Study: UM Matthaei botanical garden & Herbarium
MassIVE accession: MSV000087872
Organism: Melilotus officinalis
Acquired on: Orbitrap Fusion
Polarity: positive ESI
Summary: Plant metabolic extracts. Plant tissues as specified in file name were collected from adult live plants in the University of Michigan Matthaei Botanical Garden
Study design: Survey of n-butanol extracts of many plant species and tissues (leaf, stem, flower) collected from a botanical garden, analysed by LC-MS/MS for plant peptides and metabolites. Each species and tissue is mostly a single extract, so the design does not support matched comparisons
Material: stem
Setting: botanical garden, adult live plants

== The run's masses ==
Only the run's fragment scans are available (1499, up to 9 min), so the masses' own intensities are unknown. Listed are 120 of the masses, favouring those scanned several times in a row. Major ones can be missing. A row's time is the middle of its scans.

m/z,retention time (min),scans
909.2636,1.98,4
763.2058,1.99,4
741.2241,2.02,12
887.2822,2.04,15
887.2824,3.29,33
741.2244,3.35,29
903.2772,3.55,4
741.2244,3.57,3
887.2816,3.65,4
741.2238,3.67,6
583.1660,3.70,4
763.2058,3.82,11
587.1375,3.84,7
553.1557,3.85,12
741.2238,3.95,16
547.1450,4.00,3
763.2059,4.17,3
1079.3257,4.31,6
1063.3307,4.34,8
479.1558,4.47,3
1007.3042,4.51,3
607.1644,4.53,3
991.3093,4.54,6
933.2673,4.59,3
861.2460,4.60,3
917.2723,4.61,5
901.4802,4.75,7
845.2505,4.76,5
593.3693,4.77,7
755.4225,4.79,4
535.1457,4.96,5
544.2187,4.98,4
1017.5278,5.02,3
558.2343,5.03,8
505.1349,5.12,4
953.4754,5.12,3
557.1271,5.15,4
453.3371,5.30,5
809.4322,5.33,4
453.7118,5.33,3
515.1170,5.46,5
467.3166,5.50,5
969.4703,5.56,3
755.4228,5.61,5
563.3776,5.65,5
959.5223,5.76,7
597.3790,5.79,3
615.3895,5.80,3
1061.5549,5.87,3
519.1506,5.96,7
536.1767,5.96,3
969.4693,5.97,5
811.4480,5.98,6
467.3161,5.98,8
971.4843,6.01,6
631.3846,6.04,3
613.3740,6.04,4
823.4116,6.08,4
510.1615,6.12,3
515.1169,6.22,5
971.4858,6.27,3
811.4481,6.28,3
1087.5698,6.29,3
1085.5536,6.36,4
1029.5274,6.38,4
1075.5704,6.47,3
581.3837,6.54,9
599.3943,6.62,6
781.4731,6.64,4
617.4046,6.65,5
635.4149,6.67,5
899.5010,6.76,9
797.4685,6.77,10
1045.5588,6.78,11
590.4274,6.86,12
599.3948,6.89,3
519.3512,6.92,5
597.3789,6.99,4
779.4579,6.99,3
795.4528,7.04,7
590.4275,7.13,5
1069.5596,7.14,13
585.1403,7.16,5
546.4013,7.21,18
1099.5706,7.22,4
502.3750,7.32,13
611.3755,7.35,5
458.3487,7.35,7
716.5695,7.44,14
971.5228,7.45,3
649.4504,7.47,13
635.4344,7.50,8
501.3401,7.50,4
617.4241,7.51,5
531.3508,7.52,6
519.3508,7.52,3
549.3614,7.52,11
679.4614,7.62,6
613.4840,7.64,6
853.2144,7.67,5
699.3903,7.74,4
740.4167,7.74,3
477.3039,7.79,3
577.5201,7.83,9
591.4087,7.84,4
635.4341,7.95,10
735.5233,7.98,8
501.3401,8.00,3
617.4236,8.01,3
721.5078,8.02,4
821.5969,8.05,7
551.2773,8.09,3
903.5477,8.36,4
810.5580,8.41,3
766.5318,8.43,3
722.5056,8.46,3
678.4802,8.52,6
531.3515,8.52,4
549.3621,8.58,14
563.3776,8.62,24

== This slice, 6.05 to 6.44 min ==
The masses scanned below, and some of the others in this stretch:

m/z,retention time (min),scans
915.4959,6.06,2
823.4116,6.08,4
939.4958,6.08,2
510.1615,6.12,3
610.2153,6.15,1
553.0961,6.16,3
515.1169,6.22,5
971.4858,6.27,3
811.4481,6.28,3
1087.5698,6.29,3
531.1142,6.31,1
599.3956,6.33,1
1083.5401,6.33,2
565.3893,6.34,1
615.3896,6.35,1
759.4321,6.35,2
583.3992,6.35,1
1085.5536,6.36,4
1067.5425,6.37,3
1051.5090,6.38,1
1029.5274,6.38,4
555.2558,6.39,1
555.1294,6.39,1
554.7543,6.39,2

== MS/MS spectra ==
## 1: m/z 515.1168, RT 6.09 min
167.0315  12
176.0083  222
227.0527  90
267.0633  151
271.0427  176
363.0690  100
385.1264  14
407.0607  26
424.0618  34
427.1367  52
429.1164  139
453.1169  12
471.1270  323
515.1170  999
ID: Assigned ions: 471.1270 C22H24NaO10+, 427.1367 C21H24NaO8+, 363.0690 C15H16NaO9+, 271.0427 C9H12NaO8+, 267.0633 C14H12NaO4+, 227.0527 C8H12NaO6+. C23H24NaO12+; most likely C23H24O12 as [M+Na]+. No structure assigned.

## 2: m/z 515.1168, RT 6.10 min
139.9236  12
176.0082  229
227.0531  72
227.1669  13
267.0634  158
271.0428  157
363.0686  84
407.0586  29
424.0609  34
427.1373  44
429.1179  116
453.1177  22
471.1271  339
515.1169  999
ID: Peaks explained: 471.1271 C22H24NaO10+, 363.0686 C15H16NaO9+, 271.0428 C9H12NaO8+, 267.0634 C14H12NaO4+. C23H24NaO12+; most likely C23H24O12 as [M+Na]+. No structure assigned.

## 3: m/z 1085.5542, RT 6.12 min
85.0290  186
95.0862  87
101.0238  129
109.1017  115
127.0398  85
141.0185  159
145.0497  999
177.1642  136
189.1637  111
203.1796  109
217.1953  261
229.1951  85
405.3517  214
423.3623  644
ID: Assigned ions: 423.3623 C30H47O+, 145.0497 C6H9O4+. Tentatively CC1=C(O)C(=O)CC(OC2CC(C)(C)CC3C4=CCC5C6(C)CCC(OC7OC(C(=O)O)C(O)C(O)C7OC7OC(CO)C(O)C(O)C7OC7OC(CO)C(O)C(O)C7O)C(C)(CO)C6CCC5(C)C4(C)CCC23C)O1 or a related isomer (C54H84O22, [M+H]+).

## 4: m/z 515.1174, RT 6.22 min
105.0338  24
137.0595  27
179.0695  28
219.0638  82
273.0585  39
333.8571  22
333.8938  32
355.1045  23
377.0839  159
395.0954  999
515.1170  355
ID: Assigned ions: 395.0954 C16H20NaO10+, 377.0839 C16H18NaO9+, 219.0638 C10H12NaO4+. Best ion formula, uncertain: C23H24NaO12+.
Possible structures for C23H24O12 [M+Na]+ (probability):
- 0.12 O=C1OC2C=C(COC(=O)c3ccc(O)cc3)C3C(OC4OC(CO)C(O)C(O)C4O)OC=C1C23
- 0.88 other

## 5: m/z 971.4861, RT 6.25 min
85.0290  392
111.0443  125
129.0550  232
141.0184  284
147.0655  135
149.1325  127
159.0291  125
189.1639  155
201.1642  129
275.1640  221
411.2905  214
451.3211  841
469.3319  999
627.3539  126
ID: Fragment formulas: 469.3319 C30H45O4+, 451.3211 C30H43O3+, 85.0290 C4H5O2+. Tentatively CC1OC(OC2C(OC3C(OC4CCC5(C)C(CCC6(C)C5CC=C5C7CC(C)(C(=O)O)CC(=O)C7(C)CCC56C)C4(C)CO)OC(C(=O)O)C(O)C3O)OC(CO)C(O)C2O)C(O)C(O)C1O or a related isomer (C48H74O20, [M+H]+).

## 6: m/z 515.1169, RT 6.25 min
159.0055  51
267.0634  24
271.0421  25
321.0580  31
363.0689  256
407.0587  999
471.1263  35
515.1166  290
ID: Assigned product ions: 407.0587 C16H16NaO11+, 363.0689 C15H16NaO9+, 159.0055 C7H4NaO3+. C23H24NaO12+; most likely C23H24O12 as [M+Na]+. No structure assigned.

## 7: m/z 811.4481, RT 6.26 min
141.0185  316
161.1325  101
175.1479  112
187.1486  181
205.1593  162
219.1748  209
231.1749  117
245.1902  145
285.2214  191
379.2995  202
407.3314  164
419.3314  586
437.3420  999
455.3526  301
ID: Assigned product ions: 455.3526 C30H47O3+, 437.3420 C30H45O2+, 419.3314 C30H43O+, 141.0185 C6H5O4+. C42H67O15+; most likely C42H66O15 as [M+H]+. No structure assigned.
Possible structures for C42H66O15 [M+H]+ (probability):
- 0.12 Azukisaponin III, CC1(C(=O)O)CCC2(C)CCC3(C)C(=CCC4C5(C)CCC(OC6OC(C(=O)O)C(O)C(O)C6OC6OC(CO)C(O)C(O)C6O)C(C)(CO)C5CCC43C)C2C1
- 0.88 other

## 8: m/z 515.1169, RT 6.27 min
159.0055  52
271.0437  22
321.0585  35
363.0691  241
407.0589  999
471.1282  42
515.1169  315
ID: Peaks explained: 471.1282 C22H24NaO10+, 407.0589 C16H16NaO11+, 363.0691 C15H16NaO9+, 159.0055 C7H4NaO3+. C23H24NaO12+; most likely C23H24O12 as [M+Na]+. No structure assigned.

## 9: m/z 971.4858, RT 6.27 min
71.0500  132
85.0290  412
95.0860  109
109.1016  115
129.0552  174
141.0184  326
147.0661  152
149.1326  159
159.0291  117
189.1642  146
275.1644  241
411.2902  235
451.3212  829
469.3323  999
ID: Tentatively CC1OC(OC2C(OC3C(OC4CCC5(C)C(CCC6(C)C5CC=C5C7CC(C)(C(=O)O)CC(=O)C7(C)CCC56C)C4(C)CO)OC(C(=O)O)C(O)C3O)OC(CO)C(O)C2O)C(O)C(O)C1O or a related isomer (C48H74O20, [M+H]+).

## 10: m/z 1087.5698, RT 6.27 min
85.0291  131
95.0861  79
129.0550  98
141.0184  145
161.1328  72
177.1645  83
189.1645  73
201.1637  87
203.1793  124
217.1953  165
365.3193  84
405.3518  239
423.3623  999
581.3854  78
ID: Peaks explained: 423.3623 C30H47O+, 405.3518 C30H45+, 217.1953 C16H25+. C54H87O22+; most likely C54H88O23 as [M+H-H2O]+. No structure assigned.
Possible structures for C54H88O23 [M+H-H2O]+ (probability):
- 0.20 Primulic acid, CC1OC(OC2C(OC3CCC4(C)C(CCC5(C)C4CC=C4C6CC(C)(C)CCC6(CO)C(O)CC45C)C3(C)C)OC(C(=O)O)C(OC3OC(COC4OC(CO)C(O)C(O)C4O)C(O)C(O)C3O)C2O)C(O)C(O)C1O
- 0.80 other

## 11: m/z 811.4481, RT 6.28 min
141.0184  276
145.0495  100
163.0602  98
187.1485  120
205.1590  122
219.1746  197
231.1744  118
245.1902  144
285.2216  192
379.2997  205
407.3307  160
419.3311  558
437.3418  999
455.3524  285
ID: Fragment formulas: 455.3524 C30H47O3+, 437.3418 C30H45O2+, 419.3311 C30H43O+, 141.0184 C6H5O4+. C42H67O15+; most likely C42H66O15 as [M+H]+. No structure assigned.

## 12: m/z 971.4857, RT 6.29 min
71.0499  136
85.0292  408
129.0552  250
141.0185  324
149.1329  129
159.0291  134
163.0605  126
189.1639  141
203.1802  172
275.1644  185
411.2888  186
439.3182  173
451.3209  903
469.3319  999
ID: Assigned ions: 469.3319 C30H45O4+, 451.3209 C30H43O3+, 141.0185 C6H5O4+, 85.0292 C4H5O2+. Tentatively CC1OC(OC2C(OC3C(OC4CCC5(C)C(CCC6(C)C5CC=C5C7CC(C)(C(=O)O)CC(=O)C7(C)CCC56C)C4(C)CO)OC(C(=O)O)C(O)C3O)OC(CO)C(O)C2O)C(O)C(O)C1O or a related isomer (C48H74O20, [M+H]+).

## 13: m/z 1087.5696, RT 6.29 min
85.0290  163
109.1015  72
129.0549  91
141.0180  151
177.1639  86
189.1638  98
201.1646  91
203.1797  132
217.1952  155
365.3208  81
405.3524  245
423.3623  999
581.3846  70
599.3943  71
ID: Fragment formulas: 423.3623 C30H47O+, 405.3524 C30H45+, 85.0290 C4H5O2+. C54H87O22+; most likely C54H88O23 as [M+H-H2O]+. No structure assigned.
Possible structures for C54H88O23 [M+H-H2O]+ (probability):
- 0.20 Primulic acid, CC1OC(OC2C(OC3CCC4(C)C(CCC5(C)C4CC=C4C6CC(C)(C)CCC6(CO)C(O)CC45C)C3(C)C)OC(C(=O)O)C(OC3OC(COC4OC(CO)C(O)C(O)C4O)C(O)C(O)C3O)C2O)C(O)C(O)C1O
- 0.80 other

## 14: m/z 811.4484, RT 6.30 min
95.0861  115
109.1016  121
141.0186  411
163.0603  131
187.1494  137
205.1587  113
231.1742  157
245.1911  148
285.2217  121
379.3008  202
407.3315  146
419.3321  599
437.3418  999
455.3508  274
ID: Fragment formulas: 455.3508 C30H47O3+, 437.3418 C30H45O2+, 419.3321 C30H43O+, 379.3008 C27H39O+, 231.1742 C16H23O+, 141.0186 C6H5O4+. C42H67O15+; most likely C42H66O15 as [M+H]+. No structure assigned.
Possible structures for C42H66O15 [M+H]+ (probability):
- 0.12 Azukisaponin III, CC1(C(=O)O)CCC2(C)CCC3(C)C(=CCC4C5(C)CCC(OC6OC(C(=O)O)C(O)C(O)C6OC6OC(CO)C(O)C(O)C6O)C(C)(CO)C5CCC43C)C2C1
- 0.88 other

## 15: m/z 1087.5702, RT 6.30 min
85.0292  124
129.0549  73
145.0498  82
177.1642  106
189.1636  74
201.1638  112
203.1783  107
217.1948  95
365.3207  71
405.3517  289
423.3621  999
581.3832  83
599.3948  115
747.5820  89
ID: Fragment formulas: 423.3621 C30H47O+, 405.3517 C30H45+, 85.0292 C4H5O2+. C54H87O22+; most likely C54H88O23 as [M+H-H2O]+. No structure assigned.
Possible structures for C54H88O23 [M+H-H2O]+ (probability):
- 0.20 Primulic acid, CC1OC(OC2C(OC3CCC4(C)C(CCC5(C)C4CC=C4C6CC(C)(C)CCC6(CO)C(O)CC45C)C3(C)C)OC(C(=O)O)C(OC3OC(COC4OC(CO)C(O)C(O)C4O)C(O)C(O)C3O)C2O)C(O)C(O)C1O
- 0.80 other

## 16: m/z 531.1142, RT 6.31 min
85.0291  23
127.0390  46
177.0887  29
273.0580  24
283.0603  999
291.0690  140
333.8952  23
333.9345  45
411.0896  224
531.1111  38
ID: Fragment formulas: 283.0603 C16H11O5+, 127.0390 C6H7O3+. Best ion formula, uncertain: C25H23O13+.
Possible structures for C25H22O13 [M+H]+ (probability):
- 0.36 O=C(O)CC(=O)OCC1OC(Oc2ccc3c(=O)c(-c4ccc5c(c4)OCO5)coc3c2)C(O)C(O)C1O
- 0.05 O=C(O)CC(=O)OCC1OC(Oc2ccc(-c3coc4cc5c(cc4c3=O)OCO5)cc2)C(O)C(O)C1O
- 0.59 other

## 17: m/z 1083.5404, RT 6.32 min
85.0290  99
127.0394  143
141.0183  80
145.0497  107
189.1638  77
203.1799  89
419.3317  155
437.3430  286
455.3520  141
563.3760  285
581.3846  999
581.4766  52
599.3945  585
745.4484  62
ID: Assigned product ions: 599.3945 C36H55O7+, 437.3430 C30H45O2+. Best ion formula, uncertain: C54H83O22+.
Possible structures for C54H82O22 [M+H]+ (probability):
- 0.14 CC1=C(O)C(=O)CC(OC2CC(C)(C)CC3C4=CCC5C6(C)CCC(OC7OC(C(=O)O)C(O)C(O)C7OC7OC(CO)C(O)C(O)C7OC7OC(C)C(O)C(O)C7O)C(C)(CO)C6CCC5(C)C4(C)CCC23C=O)O1
- 0.86 other

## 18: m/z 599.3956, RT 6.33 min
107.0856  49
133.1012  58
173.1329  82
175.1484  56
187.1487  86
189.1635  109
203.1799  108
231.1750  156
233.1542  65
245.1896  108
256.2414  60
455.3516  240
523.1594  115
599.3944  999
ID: Peaks explained: 455.3516 C30H47O3+, 231.1750 C16H23O+. Best ion formula, uncertain: C36H55O7+.

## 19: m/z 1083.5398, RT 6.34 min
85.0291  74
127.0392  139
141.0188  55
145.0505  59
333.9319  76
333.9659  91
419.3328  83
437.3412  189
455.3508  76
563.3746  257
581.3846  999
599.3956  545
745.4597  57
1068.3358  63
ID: Peaks explained: 599.3956 C36H55O7+, 455.3508 C30H47O3+, 437.3412 C30H45O2+, 419.3328 C30H43O+, 127.0392 C6H7O3+, 85.0291 C4H5O2+. Best ion formula, uncertain: C54H83O22+. Some main peaks are unassigned, so the spectrum may be mixed.

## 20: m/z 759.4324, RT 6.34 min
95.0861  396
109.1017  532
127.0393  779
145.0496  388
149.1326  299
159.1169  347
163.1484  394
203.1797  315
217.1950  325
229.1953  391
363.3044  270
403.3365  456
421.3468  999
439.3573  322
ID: Assigned product ions: 421.3468 C30H45O+, 127.0393 C6H7O3+. Tentatively CC1(C)CCC2(C(=O)O)CCC3(C)C(=CCC4C5(C)CCC(OC6OC(C(=O)O)C(O)C(OC7OC(CO)C(O)C(O)C7O)C6O)C(C)(C)C5CCC43C)C2C1 or a related isomer (C42H66O14, [M+H-2H2O]+).

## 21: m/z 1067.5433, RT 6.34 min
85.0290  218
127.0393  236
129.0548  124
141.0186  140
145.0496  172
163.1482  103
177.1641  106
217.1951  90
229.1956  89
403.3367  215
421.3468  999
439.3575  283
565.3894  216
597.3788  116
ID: This mass peaks at the same time as that of scan 3, and together they fit one molecule, C54H84O22, as [M+H]+ there and [M+H-H2O]+ here. So this ion is probably C54H83O21+.

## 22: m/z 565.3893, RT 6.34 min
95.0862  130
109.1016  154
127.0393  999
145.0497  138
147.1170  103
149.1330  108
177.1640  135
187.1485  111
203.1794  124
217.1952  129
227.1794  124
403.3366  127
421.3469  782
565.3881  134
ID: Fragment formulas: 421.3469 C30H45O+, 127.0393 C6H7O3+, 109.1016 C8H13+. Ion formula C36H53O5+; adduct and structure open.

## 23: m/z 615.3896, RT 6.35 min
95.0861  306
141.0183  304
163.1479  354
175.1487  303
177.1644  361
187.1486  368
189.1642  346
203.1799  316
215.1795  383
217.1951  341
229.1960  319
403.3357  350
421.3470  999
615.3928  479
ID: Peaks explained: 421.3470 C30H45O+, 215.1795 C16H23+, 187.1486 C14H19+. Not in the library, but it fragments like a known compound (CC(=O)OCC1(C)C(OC(C)=O)CCC2(C)CC3CCC4=C(CC(=O)C5C4(C)CCC(OC(C)=O)C5(C)C)CC3(C)CC21) offset by +15.9949 = +O. That gives C36H54O8 ([M+H]+). Most simply an extra oxygen (hydroxylated or oxidized form), position undetermined. The link is tentative.

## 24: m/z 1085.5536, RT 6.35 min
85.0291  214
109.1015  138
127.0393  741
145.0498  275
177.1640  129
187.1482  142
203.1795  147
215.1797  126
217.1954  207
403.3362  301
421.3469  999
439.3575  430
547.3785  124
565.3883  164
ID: Assigned product ions: 439.3575 C30H47O2+, 421.3469 C30H45O+, 403.3362 C30H43+, 145.0498 C6H9O4+, 127.0393 C6H7O3+, 85.0291 C4H5O2+. Ion formula C54H85O22+; adduct and structure open.

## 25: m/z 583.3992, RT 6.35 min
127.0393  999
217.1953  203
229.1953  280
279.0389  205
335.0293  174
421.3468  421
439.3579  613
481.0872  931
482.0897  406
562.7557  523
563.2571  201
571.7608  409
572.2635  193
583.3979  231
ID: Fragments: 439.3579 C30H47O2+, 421.3468 C30H45O+, 229.1953 C17H25+, 217.1953 C16H25+, 127.0393 C6H7O3+. Best ion formula, uncertain: C36H55O6+.

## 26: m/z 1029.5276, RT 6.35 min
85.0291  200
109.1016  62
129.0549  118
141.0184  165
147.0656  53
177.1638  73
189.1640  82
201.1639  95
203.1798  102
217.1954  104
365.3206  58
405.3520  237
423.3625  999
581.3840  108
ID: Likely Pisumsaponin I, CC1OC(OC2C(OC3C(OC4CCC5(C)C(CCC6(C)C5CC=C5C7CC(C)(C)CC(OC(=O)CC(=O)O)C7(C)CCC56C)C4(C)CO)OC(C(=O)O)C(O)C3O)OC(CO)C(O)C2O)C(O)C(O)C1O or a close isomer (C51H80O21, [M+H]+).
Possible structures for C51H80O21 [M+H]+ (probability):
- 0.08 Pisumsaponin I, CC1OC(OC2C(OC3C(OC4CCC5(C)C(CCC6(C)C5CC=C5C7CC(C)(C)CC(OC(=O)CC(=O)O)C7(C)CCC56C)C4(C)CO)OC(C(=O)O)C(O)C3O)OC(CO)C(O)C2O)C(O)C(O)C1O
- 0.06 3-(4'O-Malonyl)Rha(1-2)Gal(1-2)GluA-Soyasaponenol B( NMR), CC1OC(OC2C(OC3C(OC4CCC5(C)C(CCC6(C)C5CC=C5C7CC(C)(C)CC(O)C7(C)CCC56C)C4(C)CO)OC(C(=O)O)C(O)C3O)OC(CO)C(O)C2O)C(O)C(O)C1OC(=O)CC(=O)O
- 0.86 other

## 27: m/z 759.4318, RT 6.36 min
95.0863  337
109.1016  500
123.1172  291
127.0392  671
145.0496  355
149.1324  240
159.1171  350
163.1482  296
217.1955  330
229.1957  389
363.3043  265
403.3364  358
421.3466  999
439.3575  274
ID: Fragments: 421.3466 C30H45O+, 127.0392 C6H7O3+. Tentatively CC1(C)CCC2(C(=O)O)CCC3(C)C(=CCC4C5(C)CCC(OC6OC(C(=O)O)C(O)C(OC7OC(CO)C(O)C(O)C7O)C6O)C(C)(C)C5CCC43C)C2C1 or a related isomer (C42H66O14, [M+H-2H2O]+).

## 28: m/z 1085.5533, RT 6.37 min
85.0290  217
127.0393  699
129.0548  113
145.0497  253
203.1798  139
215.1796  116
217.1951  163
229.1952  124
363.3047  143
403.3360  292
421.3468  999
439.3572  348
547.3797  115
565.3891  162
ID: Peaks explained: 421.3468 C30H45O+, 127.0393 C6H7O3+. Ion formula C54H85O22+; adduct and structure open.

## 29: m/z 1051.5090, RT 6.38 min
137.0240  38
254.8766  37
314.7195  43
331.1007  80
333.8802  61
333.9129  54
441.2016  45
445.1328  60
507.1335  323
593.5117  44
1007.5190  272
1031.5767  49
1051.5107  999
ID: Elutes with scan 26, and the two masses fit one molecule, C51H80O21, as [M+H]+ there and [M+Na]+ here. Fragments: 1007.5190 C50H80NaO19+, 331.1007 C12H20NaO9+, 137.0240 C7H5O3+. Tentatively Pisumsaponin I, CC1OC(OC2C(OC3C(OC4CCC5(C)C(CCC6(C)C5CC=C5C7CC(C)(C)CC(OC(=O)CC(=O)O)C7(C)CCC56C)C4(C)CO)OC(C(=O)O)C(O)C3O)OC(CO)C(O)C2O)C(O)C(O)C1O or a related isomer (C51H80O21, [M+Na]+). Likely class: Prenol lipids.
Possible structures for C51H80O21 [M+Na]+ (probability):
- 0.24 Pisumsaponin I, CC1OC(OC2C(OC3C(OC4CCC5(C)C(CCC6(C)C5CC=C5C7CC(C)(C)CC(OC(=O)CC(=O)O)C7(C)CCC56C)C4(C)CO)OC(C(=O)O)C(O)C3O)OC(CO)C(O)C2O)C(O)C(O)C1O
- 0.08 3-(4'O-Malonyl)Rha(1-2)Gal(1-2)GluA-Soyasaponenol B( NMR), CC1OC(OC2C(OC3C(OC4CCC5(C)C(CCC6(C)C5CC=C5C7CC(C)(C)CC(O)C7(C)CCC56C)C4(C)CO)OC(C(=O)O)C(O)C3O)OC(CO)C(O)C2O)C(O)C(O)C1OC(=O)CC(=O)O
- 0.06 CC1OC(OC2CCC3(C)C(CCC4(C)C3C=CC35OCC6(CCC(C)(C)CC63)C(O)CC45C)C2(C)CO)C(OC2OC(COC(=O)CC(=O)O)C(O)C(O)C2O)C(OC2OC(CO)C(O)C(O)C2O)C1O
- 0.62 other

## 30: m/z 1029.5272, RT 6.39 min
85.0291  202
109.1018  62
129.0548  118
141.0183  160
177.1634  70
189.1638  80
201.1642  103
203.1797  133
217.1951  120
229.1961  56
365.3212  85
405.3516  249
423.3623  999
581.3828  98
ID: Fragments: 423.3623 C30H47O+, 405.3516 C30H45+, 217.1951 C16H25+, 203.1797 C15H23+, 141.0183 C6H5O4+, 85.0291 C4H5O2+. Likely Pisumsaponin I, CC1OC(OC2C(OC3C(OC4CCC5(C)C(CCC6(C)C5CC=C5C7CC(C)(C)CC(OC(=O)CC(=O)O)C7(C)CCC56C)C4(C)CO)OC(C(=O)O)C(O)C3O)OC(CO)C(O)C2O)C(O)C(O)C1O or a close isomer (C51H80O21, [M+H]+).
Possible structures for C51H80O21 [M+H]+ (probability):
- 0.08 Pisumsaponin I, CC1OC(OC2C(OC3C(OC4CCC5(C)C(CCC6(C)C5CC=C5C7CC(C)(C)CC(OC(=O)CC(=O)O)C7(C)CCC56C)C4(C)CO)OC(C(=O)O)C(O)C3O)OC(CO)C(O)C2O)C(O)C(O)C1O
- 0.06 3-(4'O-Malonyl)Rha(1-2)Gal(1-2)GluA-Soyasaponenol B( NMR), CC1OC(OC2C(OC3C(OC4CCC5(C)C(CCC6(C)C5CC=C5C7CC(C)(C)CC(O)C7(C)CCC56C)C4(C)CO)OC(C(=O)O)C(O)C3O)OC(CO)C(O)C2O)C(O)C(O)C1OC(=O)CC(=O)O
- 0.86 other

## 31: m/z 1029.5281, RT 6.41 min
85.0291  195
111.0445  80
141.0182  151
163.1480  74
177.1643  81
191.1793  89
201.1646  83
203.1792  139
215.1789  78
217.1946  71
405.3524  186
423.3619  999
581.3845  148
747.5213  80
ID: Peaks explained: 423.3619 C30H47O+, 405.3524 C30H45+, 85.0291 C4H5O2+. Likely Pisumsaponin I, CC1OC(OC2C(OC3C(OC4CCC5(C)C(CCC6(C)C5CC=C5C7CC(C)(C)CC(OC(=O)CC(=O)O)C7(C)CCC56C)C4(C)CO)OC(C(=O)O)C(O)C3O)OC(CO)C(O)C2O)C(O)C(O)C1O or a close isomer (C51H80O21, [M+H]+).
Possible structures for C51H80O21 [M+H]+ (probability):
- 0.08 Pisumsaponin I, CC1OC(OC2C(OC3C(OC4CCC5(C)C(CCC6(C)C5CC=C5C7CC(C)(C)CC(OC(=O)CC(=O)O)C7(C)CCC56C)C4(C)CO)OC(C(=O)O)C(O)C3O)OC(CO)C(O)C2O)C(O)C(O)C1O
- 0.06 3-(4'O-Malonyl)Rha(1-2)Gal(1-2)GluA-Soyasaponenol B( NMR), CC1OC(OC2C(OC3C(OC4CCC5(C)C(CCC6(C)C5CC=C5C7CC(C)(C)CC(O)C7(C)CCC56C)C4(C)CO)OC(C(=O)O)C(O)C3O)OC(CO)C(O)C2O)C(O)C(O)C1OC(=O)CC(=O)O
- 0.86 other

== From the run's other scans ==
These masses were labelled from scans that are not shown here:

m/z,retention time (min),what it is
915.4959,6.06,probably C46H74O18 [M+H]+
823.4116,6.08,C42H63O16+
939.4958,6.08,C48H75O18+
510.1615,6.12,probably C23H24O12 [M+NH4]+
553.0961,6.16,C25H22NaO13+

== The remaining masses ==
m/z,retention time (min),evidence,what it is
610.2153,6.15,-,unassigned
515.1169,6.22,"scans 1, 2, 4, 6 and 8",probably C23H24O12 [M+Na]+
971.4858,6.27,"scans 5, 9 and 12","tentatively CC1OC(OC2C(OC3C(OC4CCC5(C)C(CCC6(C)C5CC=C5C7CC(C)(C(=O)O)CC(=O)C7(C)CCC56C)C4(C)CO)OC(C(=O)O)C(O)C3O)OC(CO)C(O)C2O)C(O)C(O)C1O or an isomer, C48H74O20 [M+H]+"
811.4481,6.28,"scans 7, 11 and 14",probably C42H66O15 [M+H]+
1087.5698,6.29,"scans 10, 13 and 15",probably C54H88O23 [M+H-H2O]+
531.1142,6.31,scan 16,tentatively C25H23O13+
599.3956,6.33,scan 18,tentatively C36H55O7+
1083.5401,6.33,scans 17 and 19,tentatively C54H83O22+
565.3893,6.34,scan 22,C36H53O5+
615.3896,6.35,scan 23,probably C36H54O8 [M+H]+
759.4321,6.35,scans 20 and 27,"tentatively CC1(C)CCC2(C(=O)O)CCC3(C)C(=CCC4C5(C)CCC(OC6OC(C(=O)O)C(O)C(OC7OC(CO)C(O)C(O)C7O)C6O)C(C)(C)C5CCC43C)C2C1 or an isomer, C42H66O14 [M+H-2H2O]+"
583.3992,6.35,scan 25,tentatively C36H55O6+
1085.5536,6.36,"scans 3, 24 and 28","tentatively CC1=C(O)C(=O)CC(OC2CC(C)(C)CC3C4=CCC5C6(C)CCC(OC7OC(C(=O)O)C(O)C(O)C7OC7OC(CO)C(O)C(O)C7OC7OC(CO)C(O)C(O)C7O)C(C)(CO)C6CCC5(C)C4(C)CCC23C)O1 or an isomer, C54H84O22 [M+H]+"
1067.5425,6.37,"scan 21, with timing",probably [M+H-H2O]+ of the molecule that gives 1085.5536 (C54H84O22)
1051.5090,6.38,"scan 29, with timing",probably [M+Na]+ of the molecule that gives 1029.5274 (likely Pisumsaponin I or an isomer)
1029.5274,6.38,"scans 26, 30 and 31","likely Pisumsaponin I or an isomer, C51H80O21 [M+H]+"
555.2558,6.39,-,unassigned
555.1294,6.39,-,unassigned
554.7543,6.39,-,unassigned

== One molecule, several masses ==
- At 6.36 min, 2 masses probably come from one molecule, tentatively CC1=C(O)C(=O)CC(OC2CC(C)(C)CC3C4=CCC5C6(C)CCC(OC7OC(C(=O)O)C(O)C(O)C7OC7OC(CO)C(O)C(O)C7OC7OC(CO)C(O)C(O)C7O)C(C)(CO)C6CCC5(C)C4(C)CCC23C)O1 or an isomer (C54H84O22): 1085.5536 [M+H]+ and 1067.5425 [M+H-H2O]+.
- At 6.38 min, 2 masses probably come from one molecule, likely Pisumsaponin I or an isomer (C51H80O21): 1029.5274 [M+H]+ and 1051.5090 [M+Na]+.